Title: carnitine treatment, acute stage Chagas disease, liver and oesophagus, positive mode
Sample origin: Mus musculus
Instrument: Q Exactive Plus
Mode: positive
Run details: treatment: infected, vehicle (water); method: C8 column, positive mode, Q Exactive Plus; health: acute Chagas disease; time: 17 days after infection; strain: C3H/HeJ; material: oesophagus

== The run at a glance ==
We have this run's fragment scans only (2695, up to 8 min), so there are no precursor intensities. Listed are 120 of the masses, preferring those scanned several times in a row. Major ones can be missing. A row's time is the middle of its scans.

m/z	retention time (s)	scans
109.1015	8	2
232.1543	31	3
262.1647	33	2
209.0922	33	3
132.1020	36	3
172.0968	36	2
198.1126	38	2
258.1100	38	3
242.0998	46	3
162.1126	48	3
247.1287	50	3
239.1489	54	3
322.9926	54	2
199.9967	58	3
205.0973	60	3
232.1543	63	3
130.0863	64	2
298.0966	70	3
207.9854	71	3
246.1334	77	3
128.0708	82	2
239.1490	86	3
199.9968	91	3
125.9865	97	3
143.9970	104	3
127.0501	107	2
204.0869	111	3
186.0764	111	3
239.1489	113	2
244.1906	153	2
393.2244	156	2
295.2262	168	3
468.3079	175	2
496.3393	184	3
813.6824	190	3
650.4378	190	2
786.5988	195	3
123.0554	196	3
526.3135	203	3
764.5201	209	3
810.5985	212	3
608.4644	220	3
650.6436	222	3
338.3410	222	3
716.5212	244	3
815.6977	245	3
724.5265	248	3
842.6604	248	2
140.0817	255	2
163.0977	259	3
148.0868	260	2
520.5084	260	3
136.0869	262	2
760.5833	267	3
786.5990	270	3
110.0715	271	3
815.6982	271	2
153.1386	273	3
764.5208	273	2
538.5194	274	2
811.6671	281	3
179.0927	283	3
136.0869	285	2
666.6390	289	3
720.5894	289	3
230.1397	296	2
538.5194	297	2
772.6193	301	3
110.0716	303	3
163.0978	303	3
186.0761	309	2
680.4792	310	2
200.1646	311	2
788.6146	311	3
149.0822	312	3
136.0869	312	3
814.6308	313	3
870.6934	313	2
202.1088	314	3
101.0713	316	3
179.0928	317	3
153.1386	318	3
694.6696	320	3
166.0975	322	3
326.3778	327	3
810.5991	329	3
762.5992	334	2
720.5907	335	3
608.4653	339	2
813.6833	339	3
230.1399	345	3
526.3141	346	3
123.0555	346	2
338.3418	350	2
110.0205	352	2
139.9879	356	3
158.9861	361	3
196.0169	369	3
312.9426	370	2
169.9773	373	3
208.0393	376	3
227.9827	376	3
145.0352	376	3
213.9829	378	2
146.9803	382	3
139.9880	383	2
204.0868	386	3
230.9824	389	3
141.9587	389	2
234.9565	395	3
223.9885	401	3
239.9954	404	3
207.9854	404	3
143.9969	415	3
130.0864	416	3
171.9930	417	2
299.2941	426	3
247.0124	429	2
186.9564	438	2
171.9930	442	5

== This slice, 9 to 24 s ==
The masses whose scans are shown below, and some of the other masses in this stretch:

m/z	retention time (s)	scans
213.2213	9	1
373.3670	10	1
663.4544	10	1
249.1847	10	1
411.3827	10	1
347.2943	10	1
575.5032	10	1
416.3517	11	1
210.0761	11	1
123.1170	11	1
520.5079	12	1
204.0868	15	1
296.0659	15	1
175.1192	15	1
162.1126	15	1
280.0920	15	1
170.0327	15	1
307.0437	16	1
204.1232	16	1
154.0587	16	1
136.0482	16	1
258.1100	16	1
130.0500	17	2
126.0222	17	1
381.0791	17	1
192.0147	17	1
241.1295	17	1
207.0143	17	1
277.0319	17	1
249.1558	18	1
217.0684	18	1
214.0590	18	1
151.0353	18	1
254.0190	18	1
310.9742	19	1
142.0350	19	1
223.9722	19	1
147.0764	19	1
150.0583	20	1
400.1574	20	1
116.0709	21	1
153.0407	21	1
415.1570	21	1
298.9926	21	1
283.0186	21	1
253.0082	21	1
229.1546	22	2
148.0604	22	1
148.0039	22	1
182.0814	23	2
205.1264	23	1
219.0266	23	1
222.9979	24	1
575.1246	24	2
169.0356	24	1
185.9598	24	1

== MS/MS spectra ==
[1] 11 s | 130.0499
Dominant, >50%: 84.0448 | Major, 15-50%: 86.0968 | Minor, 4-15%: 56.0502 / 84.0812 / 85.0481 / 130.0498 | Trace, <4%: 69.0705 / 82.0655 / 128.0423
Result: [M+H]+ of C5H7NO3; probably Pyroglutamic acid, O=C1CCC(C(=O)O)N1 or a near isomer.
Peaks: 56.0502 C3H6N+ (loss of C2H2O3); 84.0448 C4H6NO+ (loss of CH2O2); 130.0498 precursor
Possible structures for C5H7NO3 [M+H]+ (probability): Pyroglutamic acid, O=C1CCC(C(=O)O)N1 (39%); 4-hydroxy-2,3-dihydro-1H-pyrrole-2-carboxylic acid, O=C(O)C1CC(O)=CN1 (3%); not listed (58%)

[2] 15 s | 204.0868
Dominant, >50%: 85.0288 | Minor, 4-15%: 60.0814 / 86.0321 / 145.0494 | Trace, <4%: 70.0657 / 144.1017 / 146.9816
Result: Tentative composition C8H14NO5+. This scan alone may not settle the call.
Peaks: 60.0814 C3H10N+; 85.0288 C4H5O2+; 145.0494 C6H9O4+ (loss of C2H5NO)

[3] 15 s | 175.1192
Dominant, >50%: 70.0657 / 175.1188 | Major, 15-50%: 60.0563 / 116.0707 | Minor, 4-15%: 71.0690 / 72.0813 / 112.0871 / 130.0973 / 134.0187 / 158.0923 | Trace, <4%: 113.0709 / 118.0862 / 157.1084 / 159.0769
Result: Neutral formula C6H14N4O2 ([M+H]+); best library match Arginine, SMILES N=C(N)NCCCC(N)C(=O)O.
Peaks: 70.0657 C4H8N+; 72.0813 C4H10N+; 112.0871 C5H10N3+ (loss of CH5NO2); 116.0707 C5H10NO2+ (loss of CH5N3); 130.0973 C5H12N3O+ (loss of CH3NO); 158.0923 C6H12N3O2+ (loss of NH3); 175.1188 precursor

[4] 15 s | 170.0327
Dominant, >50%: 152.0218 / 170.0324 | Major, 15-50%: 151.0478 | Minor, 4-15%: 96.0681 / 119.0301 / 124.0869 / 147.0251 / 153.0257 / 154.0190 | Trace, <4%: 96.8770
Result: [M+K]+ of C4H9N3O2, probably Creatine, CN(CC(=O)O)C(=N)N. Likely class: Carboxylic acids and derivatives. This ion alone may not settle the call.
Peaks: 152.0218 C4H7KN3O+ (loss of H2O); 170.0324 precursor

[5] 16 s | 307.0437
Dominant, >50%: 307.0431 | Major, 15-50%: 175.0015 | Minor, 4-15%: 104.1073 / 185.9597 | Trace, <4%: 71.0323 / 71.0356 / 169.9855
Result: [M+K]+ of C10H12N4O5, probably Inosine, O=c1nc[nH]c2c1ncn2C1OC(CO)C(O)C1O. This ion alone may not settle the call.
Peaks: 175.0015 C5H4KN4O+; 307.0431 precursor

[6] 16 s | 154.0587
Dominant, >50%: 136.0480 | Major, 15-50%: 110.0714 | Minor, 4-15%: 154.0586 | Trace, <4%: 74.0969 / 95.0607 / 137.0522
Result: Appears at about the same time as scan 4, and together they fit one molecule, C4H9N3O2, as [M+K]+ there and [M+Na]+ here. [M+Na]+ of C4H9N3O2, probably Creatine, CN(CC(=O)O)C(=N)N. Likely class: Carboxylic acids and derivatives. This ion alone may not settle the call.
Peaks: 136.0480 C4H7N3NaO+ (loss of H2O); 154.0586 precursor

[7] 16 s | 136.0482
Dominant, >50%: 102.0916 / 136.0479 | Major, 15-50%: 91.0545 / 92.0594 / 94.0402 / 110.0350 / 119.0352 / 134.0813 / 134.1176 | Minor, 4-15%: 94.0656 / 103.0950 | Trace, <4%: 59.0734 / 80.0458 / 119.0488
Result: The ion is C4H7N3NaO+. This ion alone may not settle the call. Some main peaks are unassigned, so the spectrum may be mixed.

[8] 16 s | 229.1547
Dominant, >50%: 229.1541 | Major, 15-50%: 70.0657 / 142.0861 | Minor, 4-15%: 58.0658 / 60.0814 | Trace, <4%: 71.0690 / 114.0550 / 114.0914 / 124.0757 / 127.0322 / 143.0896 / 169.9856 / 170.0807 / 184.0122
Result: Tentatively Tmap, CC(C(=O)N1CCCC1C(=O)[O-])[N+](C)(C)C (C11H21N2O3, [M]+).
Peaks: 58.0658 C3H8N+; 60.0814 C3H10N+; 70.0657 C4H8N+; 114.0550 C5H8NO2+; 114.0914 C6H12NO+; 124.0757 C7H10NO+; 142.0861 C7H12NO2+ (loss of C4H9NO); 170.0807 C8H12NO3+ (loss of C3H9N); 229.1541 precursor
Possible structures for C11H20N2O3 [M]+ (probability): Tmap, CC(C(=O)N1CCCC1C(=O)[O-])[N+](C)(C)C (69%); not listed (31%)

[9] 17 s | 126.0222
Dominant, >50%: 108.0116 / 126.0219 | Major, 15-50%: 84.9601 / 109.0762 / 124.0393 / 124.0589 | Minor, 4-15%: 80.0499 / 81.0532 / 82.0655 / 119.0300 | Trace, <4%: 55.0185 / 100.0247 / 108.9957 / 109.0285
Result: Taurine, NCCS(=O)(=O)O; C2H7NO3S, [M+H]+. No standard was run.

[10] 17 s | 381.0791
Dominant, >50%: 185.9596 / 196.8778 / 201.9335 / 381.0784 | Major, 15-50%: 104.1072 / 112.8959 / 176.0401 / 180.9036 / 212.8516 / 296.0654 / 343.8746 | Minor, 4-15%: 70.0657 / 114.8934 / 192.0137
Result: Likely inorganic or metal-containing ion.

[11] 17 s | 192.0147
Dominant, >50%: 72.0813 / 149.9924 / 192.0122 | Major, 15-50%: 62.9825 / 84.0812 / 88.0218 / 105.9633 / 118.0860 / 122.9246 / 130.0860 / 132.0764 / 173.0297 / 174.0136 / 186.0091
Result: No confident match or formula.

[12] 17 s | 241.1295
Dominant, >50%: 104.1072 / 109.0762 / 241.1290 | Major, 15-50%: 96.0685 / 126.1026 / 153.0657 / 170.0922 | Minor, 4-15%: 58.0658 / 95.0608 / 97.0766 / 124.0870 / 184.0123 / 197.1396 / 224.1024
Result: [M+H]+ of C10H16N4O3, probably Anserine, Cn1cncc1CC(NC(=O)CCN)C(=O)O.
Peaks: 58.0658 C3H8N+; 95.0608 C5H7N2+; 97.0766 C5H9N2+; 104.1072 C5H14NO+; 109.0762 C6H9N2+; 124.0870 C6H10N3+; 126.1026 C6H12N3+; 153.0657 C7H9N2O2+ (loss of C3H8N2O); 170.0922 C7H12N3O2+ (loss of C3H5NO); 197.1396 C9H17N4O+ (loss of CO2); 224.1024 C10H14N3O3+ (loss of NH3); 241.1290 precursor
Possible structures for C10H16N4O3 [M+H]+ (probability): Anserine, Cn1cncc1CC(NC(=O)CCN)C(=O)O (84%); Balenine, Cn1cnc(CC(NC(=O)CCN)C(=O)O)c1 (3%); not listed (13%)

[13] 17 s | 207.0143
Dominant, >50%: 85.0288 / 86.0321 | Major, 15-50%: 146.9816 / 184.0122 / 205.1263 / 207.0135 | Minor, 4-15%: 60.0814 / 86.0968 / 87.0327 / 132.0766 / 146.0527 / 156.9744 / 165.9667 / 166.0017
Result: Tentative composition C5H9KN2NaO3+. This ion alone may not settle the call.

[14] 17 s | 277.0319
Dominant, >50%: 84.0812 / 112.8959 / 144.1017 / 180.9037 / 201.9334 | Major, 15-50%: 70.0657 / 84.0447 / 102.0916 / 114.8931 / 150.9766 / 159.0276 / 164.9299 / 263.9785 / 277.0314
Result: Fragments with one fitting formula: 84.0447 C4H6NO+, 70.0657 C4H8N+. Often a marker: 84.0447 (glutamate or glutamine fragment), 70.0657 (proline immonium); isomers are possible.

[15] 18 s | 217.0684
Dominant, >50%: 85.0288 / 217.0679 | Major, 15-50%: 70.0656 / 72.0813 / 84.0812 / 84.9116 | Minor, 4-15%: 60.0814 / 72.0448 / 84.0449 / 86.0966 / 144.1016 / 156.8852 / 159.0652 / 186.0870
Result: Fragments with one fitting formula: 84.0449 C4H6NO+, 72.0448 C3H6NO+, 70.0656 C4H8N+. Often a marker: 70.0656 (proline immonium); isomers are possible.

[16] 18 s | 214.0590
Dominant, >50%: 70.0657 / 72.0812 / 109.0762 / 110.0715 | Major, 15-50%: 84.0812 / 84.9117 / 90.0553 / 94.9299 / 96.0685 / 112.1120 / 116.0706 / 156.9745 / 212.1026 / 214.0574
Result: Tentatively Citrulline, NC(=O)NCCCC(N)C(=O)O (C6H13N3O3, [M+K]+). The call may need more than this one scan.
Peaks: 70.0657 C4H8N+; 72.0812 C4H10N+; 84.0812 C5H10N+; 90.0553 C3H8NO2+; 109.0762 C6H9N2+; 110.0715 C5H8N3+; 116.0706 C5H10NO2+ (loss of CH3KN2O); 214.0574 precursor
Possible structures for C6H13N3O3 [M+K]+ (probability): Citrulline, NC(=O)NCCCC(N)C(=O)O (52%); not listed (48%)

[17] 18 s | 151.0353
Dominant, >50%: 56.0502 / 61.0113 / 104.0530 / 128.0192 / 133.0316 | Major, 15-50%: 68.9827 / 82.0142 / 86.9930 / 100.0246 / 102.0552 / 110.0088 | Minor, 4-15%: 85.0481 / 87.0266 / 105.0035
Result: Unknown.

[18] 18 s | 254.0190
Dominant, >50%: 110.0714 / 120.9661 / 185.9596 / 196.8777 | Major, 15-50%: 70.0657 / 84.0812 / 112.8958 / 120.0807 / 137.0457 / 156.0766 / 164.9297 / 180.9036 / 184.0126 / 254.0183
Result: No confident match or formula.

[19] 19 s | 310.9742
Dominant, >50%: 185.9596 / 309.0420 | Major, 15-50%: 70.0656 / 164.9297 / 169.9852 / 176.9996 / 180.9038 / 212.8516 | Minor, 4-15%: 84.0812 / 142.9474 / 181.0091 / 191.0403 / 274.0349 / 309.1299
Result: Fragments with one fitting formula: 84.0812 C5H10N+, 70.0656 C4H8N+. Often a marker: 70.0656 (proline immonium); isomers are possible.

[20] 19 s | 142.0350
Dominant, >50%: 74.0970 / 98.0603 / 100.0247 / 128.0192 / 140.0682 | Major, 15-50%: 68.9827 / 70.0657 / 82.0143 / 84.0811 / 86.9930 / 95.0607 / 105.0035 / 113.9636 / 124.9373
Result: Losses from the precursor: C2H2O to 100.0247, C2H4O2 to 82.0143.

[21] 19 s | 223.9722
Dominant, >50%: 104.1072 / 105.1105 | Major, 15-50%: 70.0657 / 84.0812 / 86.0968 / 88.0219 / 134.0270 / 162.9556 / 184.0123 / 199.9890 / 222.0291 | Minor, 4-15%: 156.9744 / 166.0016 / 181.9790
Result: Not annotated.

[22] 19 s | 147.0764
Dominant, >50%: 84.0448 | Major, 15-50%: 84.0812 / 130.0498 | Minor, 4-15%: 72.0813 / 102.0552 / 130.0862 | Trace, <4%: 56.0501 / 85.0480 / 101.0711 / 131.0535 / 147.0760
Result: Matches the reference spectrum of Glutamine. Formula C5H10N2O3, ion [M+H]+, structure C(N)(CCC(N)=O)C(=O)O.
Peaks: 56.0501 C3H6N+ (loss of C2H5NO3); 84.0448 C4H6NO+ (loss of CH5NO2); 101.0711 C4H9N2O+ (loss of CH2O2); 102.0552 C4H8NO2+ (loss of CH3NO); 130.0498 C5H8NO3+ (loss of NH3); 147.0760 precursor

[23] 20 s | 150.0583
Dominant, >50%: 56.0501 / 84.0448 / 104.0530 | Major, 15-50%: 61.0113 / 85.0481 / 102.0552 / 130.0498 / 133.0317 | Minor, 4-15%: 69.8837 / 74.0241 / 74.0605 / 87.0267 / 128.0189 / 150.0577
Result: Tentative: Methionine (C5H11NO2S, [M+H]+), CSCCC(N)C(=O)O, or a close isomer.
Peaks: 56.0501 C3H6N+ (loss of C2H6O2S); 61.0113 C2H5S+ (loss of C3H7NO2); 74.0241 C2H4NO2+ (loss of C3H8S); 74.0605 C3H8NO+ (loss of C2H4OS); 84.0448 C4H6NO+; 87.0267 C4H7S+ (loss of CH5NO2); 102.0552 C4H8NO2+ (loss of CH4S); 104.0530 C4H10NS+ (loss of CH2O2); 133.0317 C5H9O2S+ (loss of NH3); 150.0577 precursor

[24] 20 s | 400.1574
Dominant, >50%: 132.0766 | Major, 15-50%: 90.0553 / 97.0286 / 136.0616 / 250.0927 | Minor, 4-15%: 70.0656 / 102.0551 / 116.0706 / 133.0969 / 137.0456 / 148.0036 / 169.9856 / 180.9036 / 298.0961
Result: Fragments with one fitting formula: 133.0969 C5H13N2O2+, 116.0706 C5H10NO2+, 102.0551 C4H8NO2+, 97.0286 C5H5O2+, 90.0553 C3H8NO2+, 70.0656 C4H8N+.

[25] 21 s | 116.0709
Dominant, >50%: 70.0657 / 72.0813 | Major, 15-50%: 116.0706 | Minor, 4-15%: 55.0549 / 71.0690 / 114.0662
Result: Tentatively Proline, O=C(O)C1CCCN1 (C5H9NO2, [M+H]+).
Peaks: 55.0549 C4H7+ (loss of CH3NO2); 70.0657 C4H8N+ (loss of CH2O2); 72.0813 C4H10N+ (loss of CO2); 116.0706 precursor
Possible structures for C5H9NO2 [M+H]+ (probability): Proline, O=C(O)C1CCCN1 (68%); 2-imino-3-methylbutanoic acid, CC(C)C(=N)C(=O)O (4%); 2-(prop-1-enylamino)acetic acid, CC=CNCC(=O)O (3%); not listed (25%)

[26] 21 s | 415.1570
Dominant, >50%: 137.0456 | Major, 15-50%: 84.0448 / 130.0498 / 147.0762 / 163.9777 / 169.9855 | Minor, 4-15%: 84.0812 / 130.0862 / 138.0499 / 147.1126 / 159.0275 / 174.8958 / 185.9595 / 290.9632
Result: Fragments with one fitting formula: 147.1126 C6H15N2O2+, 147.0762 C5H11N2O3+, 130.0498 C5H8NO3+, 84.0812 C5H10N+, 84.0448 C4H6NO+. Often a marker: 84.0448 (glutamate or glutamine fragment); isomers are possible.

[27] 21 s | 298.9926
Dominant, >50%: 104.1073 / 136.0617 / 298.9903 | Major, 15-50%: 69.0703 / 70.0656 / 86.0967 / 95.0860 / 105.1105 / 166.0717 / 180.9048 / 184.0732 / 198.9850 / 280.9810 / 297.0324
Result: Fragments with one fitting formula: 95.0860 C7H11+, 86.0967 C5H12N+, 70.0656 C4H8N+, 69.0703 C5H9+. Often a marker: 70.0656 (proline immonium); isomers are possible.

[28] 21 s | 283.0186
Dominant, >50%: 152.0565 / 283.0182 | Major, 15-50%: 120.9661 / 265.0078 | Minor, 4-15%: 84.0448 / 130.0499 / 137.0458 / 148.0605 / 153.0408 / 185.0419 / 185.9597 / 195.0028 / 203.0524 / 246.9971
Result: C6H13NaO9P+; most likely C6H13O9P as [M+Na]+. No structure assigned.

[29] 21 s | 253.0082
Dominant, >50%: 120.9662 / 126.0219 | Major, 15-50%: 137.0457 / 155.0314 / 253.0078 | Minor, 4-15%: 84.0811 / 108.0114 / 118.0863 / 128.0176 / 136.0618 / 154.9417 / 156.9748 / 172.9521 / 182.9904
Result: Losses from the precursor: H3PO4 to 155.0314, C5H8O4 to 120.9662.

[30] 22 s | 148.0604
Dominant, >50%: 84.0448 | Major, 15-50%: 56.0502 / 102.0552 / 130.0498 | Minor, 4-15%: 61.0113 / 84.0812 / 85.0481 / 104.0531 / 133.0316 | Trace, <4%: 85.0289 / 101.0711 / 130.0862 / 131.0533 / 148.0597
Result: C5H9NO4, seen as [M+H]+. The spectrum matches glutamic acid, C(=O)(O)CCC(N)C(=O)O (MSI level 2).
Peaks: 56.0502 C3H6N+ (loss of C2H4O4); 84.0448 C4H6NO+ (loss of CH2O2 + H2O); 85.0289 C4H5O2+ (loss of CH5NO2); 102.0552 C4H8NO2+ (loss of CH2O2); 130.0498 C5H8NO3+ (loss of H2O); 148.0597 precursor

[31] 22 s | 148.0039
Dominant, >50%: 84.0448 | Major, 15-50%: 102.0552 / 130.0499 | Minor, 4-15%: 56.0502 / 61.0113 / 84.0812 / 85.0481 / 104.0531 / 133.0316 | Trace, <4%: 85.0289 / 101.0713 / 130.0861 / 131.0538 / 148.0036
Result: The ion is C2H7NNaO3S+. This ion alone may not settle the call. Some main peaks are unassigned, so the spectrum may be mixed.

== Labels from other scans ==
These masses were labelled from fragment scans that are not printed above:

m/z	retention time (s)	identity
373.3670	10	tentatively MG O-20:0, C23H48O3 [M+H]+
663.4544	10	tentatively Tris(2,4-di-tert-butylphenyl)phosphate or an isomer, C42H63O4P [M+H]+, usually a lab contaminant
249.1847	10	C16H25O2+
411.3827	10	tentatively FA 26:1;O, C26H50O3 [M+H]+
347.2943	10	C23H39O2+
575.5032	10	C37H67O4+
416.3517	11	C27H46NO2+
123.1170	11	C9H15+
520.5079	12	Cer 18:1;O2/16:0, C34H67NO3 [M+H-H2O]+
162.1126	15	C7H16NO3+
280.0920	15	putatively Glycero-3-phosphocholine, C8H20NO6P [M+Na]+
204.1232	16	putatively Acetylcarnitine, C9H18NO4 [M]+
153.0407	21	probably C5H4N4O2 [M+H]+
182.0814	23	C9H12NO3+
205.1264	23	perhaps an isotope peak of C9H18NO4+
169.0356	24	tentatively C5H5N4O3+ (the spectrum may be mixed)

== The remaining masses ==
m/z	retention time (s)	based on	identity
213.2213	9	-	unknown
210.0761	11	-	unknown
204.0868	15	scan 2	tentatively C8H14NO5+
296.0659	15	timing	probably [M+K]+ of the molecule that gives 280.0920 (putatively Glycero-3-phosphocholine)
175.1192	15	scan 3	putatively Arginine, C6H14N4O2 [M+H]+
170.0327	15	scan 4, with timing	probably [M+K]+ of the molecule that gives 154.0587 (likely Creatine)
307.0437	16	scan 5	likely Inosine, C10H12N4O5 [M+K]+
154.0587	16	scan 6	likely Creatine, C4H9N3O2 [M+Na]+
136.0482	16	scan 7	probably C4H7N3NaO+ (the spectrum may be mixed)
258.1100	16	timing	probably [M+H]+ of the molecule that gives 280.0920 (putatively Glycero-3-phosphocholine)
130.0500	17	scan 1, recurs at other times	likely Pyroglutamic acid or an isomer, C5H7NO3 [M+H]+ (perhaps background, or a peak's tail)
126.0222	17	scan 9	likely Taurine, C2H7NO3S [M+H]+
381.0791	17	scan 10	probably an inorganic or metal-containing ion
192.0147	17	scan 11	unknown
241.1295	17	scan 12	likely Anserine, C10H16N4O3 [M+H]+
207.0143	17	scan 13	tentatively C5H9KN2NaO3+
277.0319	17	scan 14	unknown
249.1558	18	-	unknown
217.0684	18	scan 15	unknown
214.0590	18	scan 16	tentatively Citrulline, C6H13N3O3 [M+K]+
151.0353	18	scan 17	unknown
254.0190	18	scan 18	unknown
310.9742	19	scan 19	unknown
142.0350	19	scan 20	unknown
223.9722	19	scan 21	unknown
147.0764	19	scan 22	putatively Glutamine, C5H10N2O3 [M+H]+
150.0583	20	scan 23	tentatively Methionine or an isomer, C5H11NO2S [M+H]+
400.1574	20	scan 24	unknown
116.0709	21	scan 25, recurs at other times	tentatively Proline, C5H9NO2 [M+H]+ (perhaps background, or a peak's tail)
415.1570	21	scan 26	unknown
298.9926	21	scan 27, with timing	probably [M+K]+ of the molecule that gives 283.0186 (C6H13O9P)
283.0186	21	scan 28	probably C6H13O9P [M+Na]+
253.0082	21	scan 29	unknown
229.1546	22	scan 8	tentatively Tmap, C11H21N2O3 [M]+
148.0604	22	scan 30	putatively glutamic acid, C5H9NO4 [M+H]+
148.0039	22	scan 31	probably C2H7NNaO3S+ (the spectrum may be mixed)
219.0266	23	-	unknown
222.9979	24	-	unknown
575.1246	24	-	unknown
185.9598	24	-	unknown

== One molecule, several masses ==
- At 15 s, 3 masses probably come from one molecule, putatively Glycero-3-phosphocholine (C8H20NO6P): 280.0920 [M+Na]+, 258.1100 [M+H]+ and 296.0659 [M+K]+.
- At 16 s, 2 masses probably come from one molecule, likely Creatine (C4H9N3O2): 154.0587 [M+Na]+ and 170.0327 [M+K]+.
- At 21 s, 2 masses probably come from one molecule, C6H13O9P: 283.0186 [M+Na]+ and 298.9926 [M+K]+.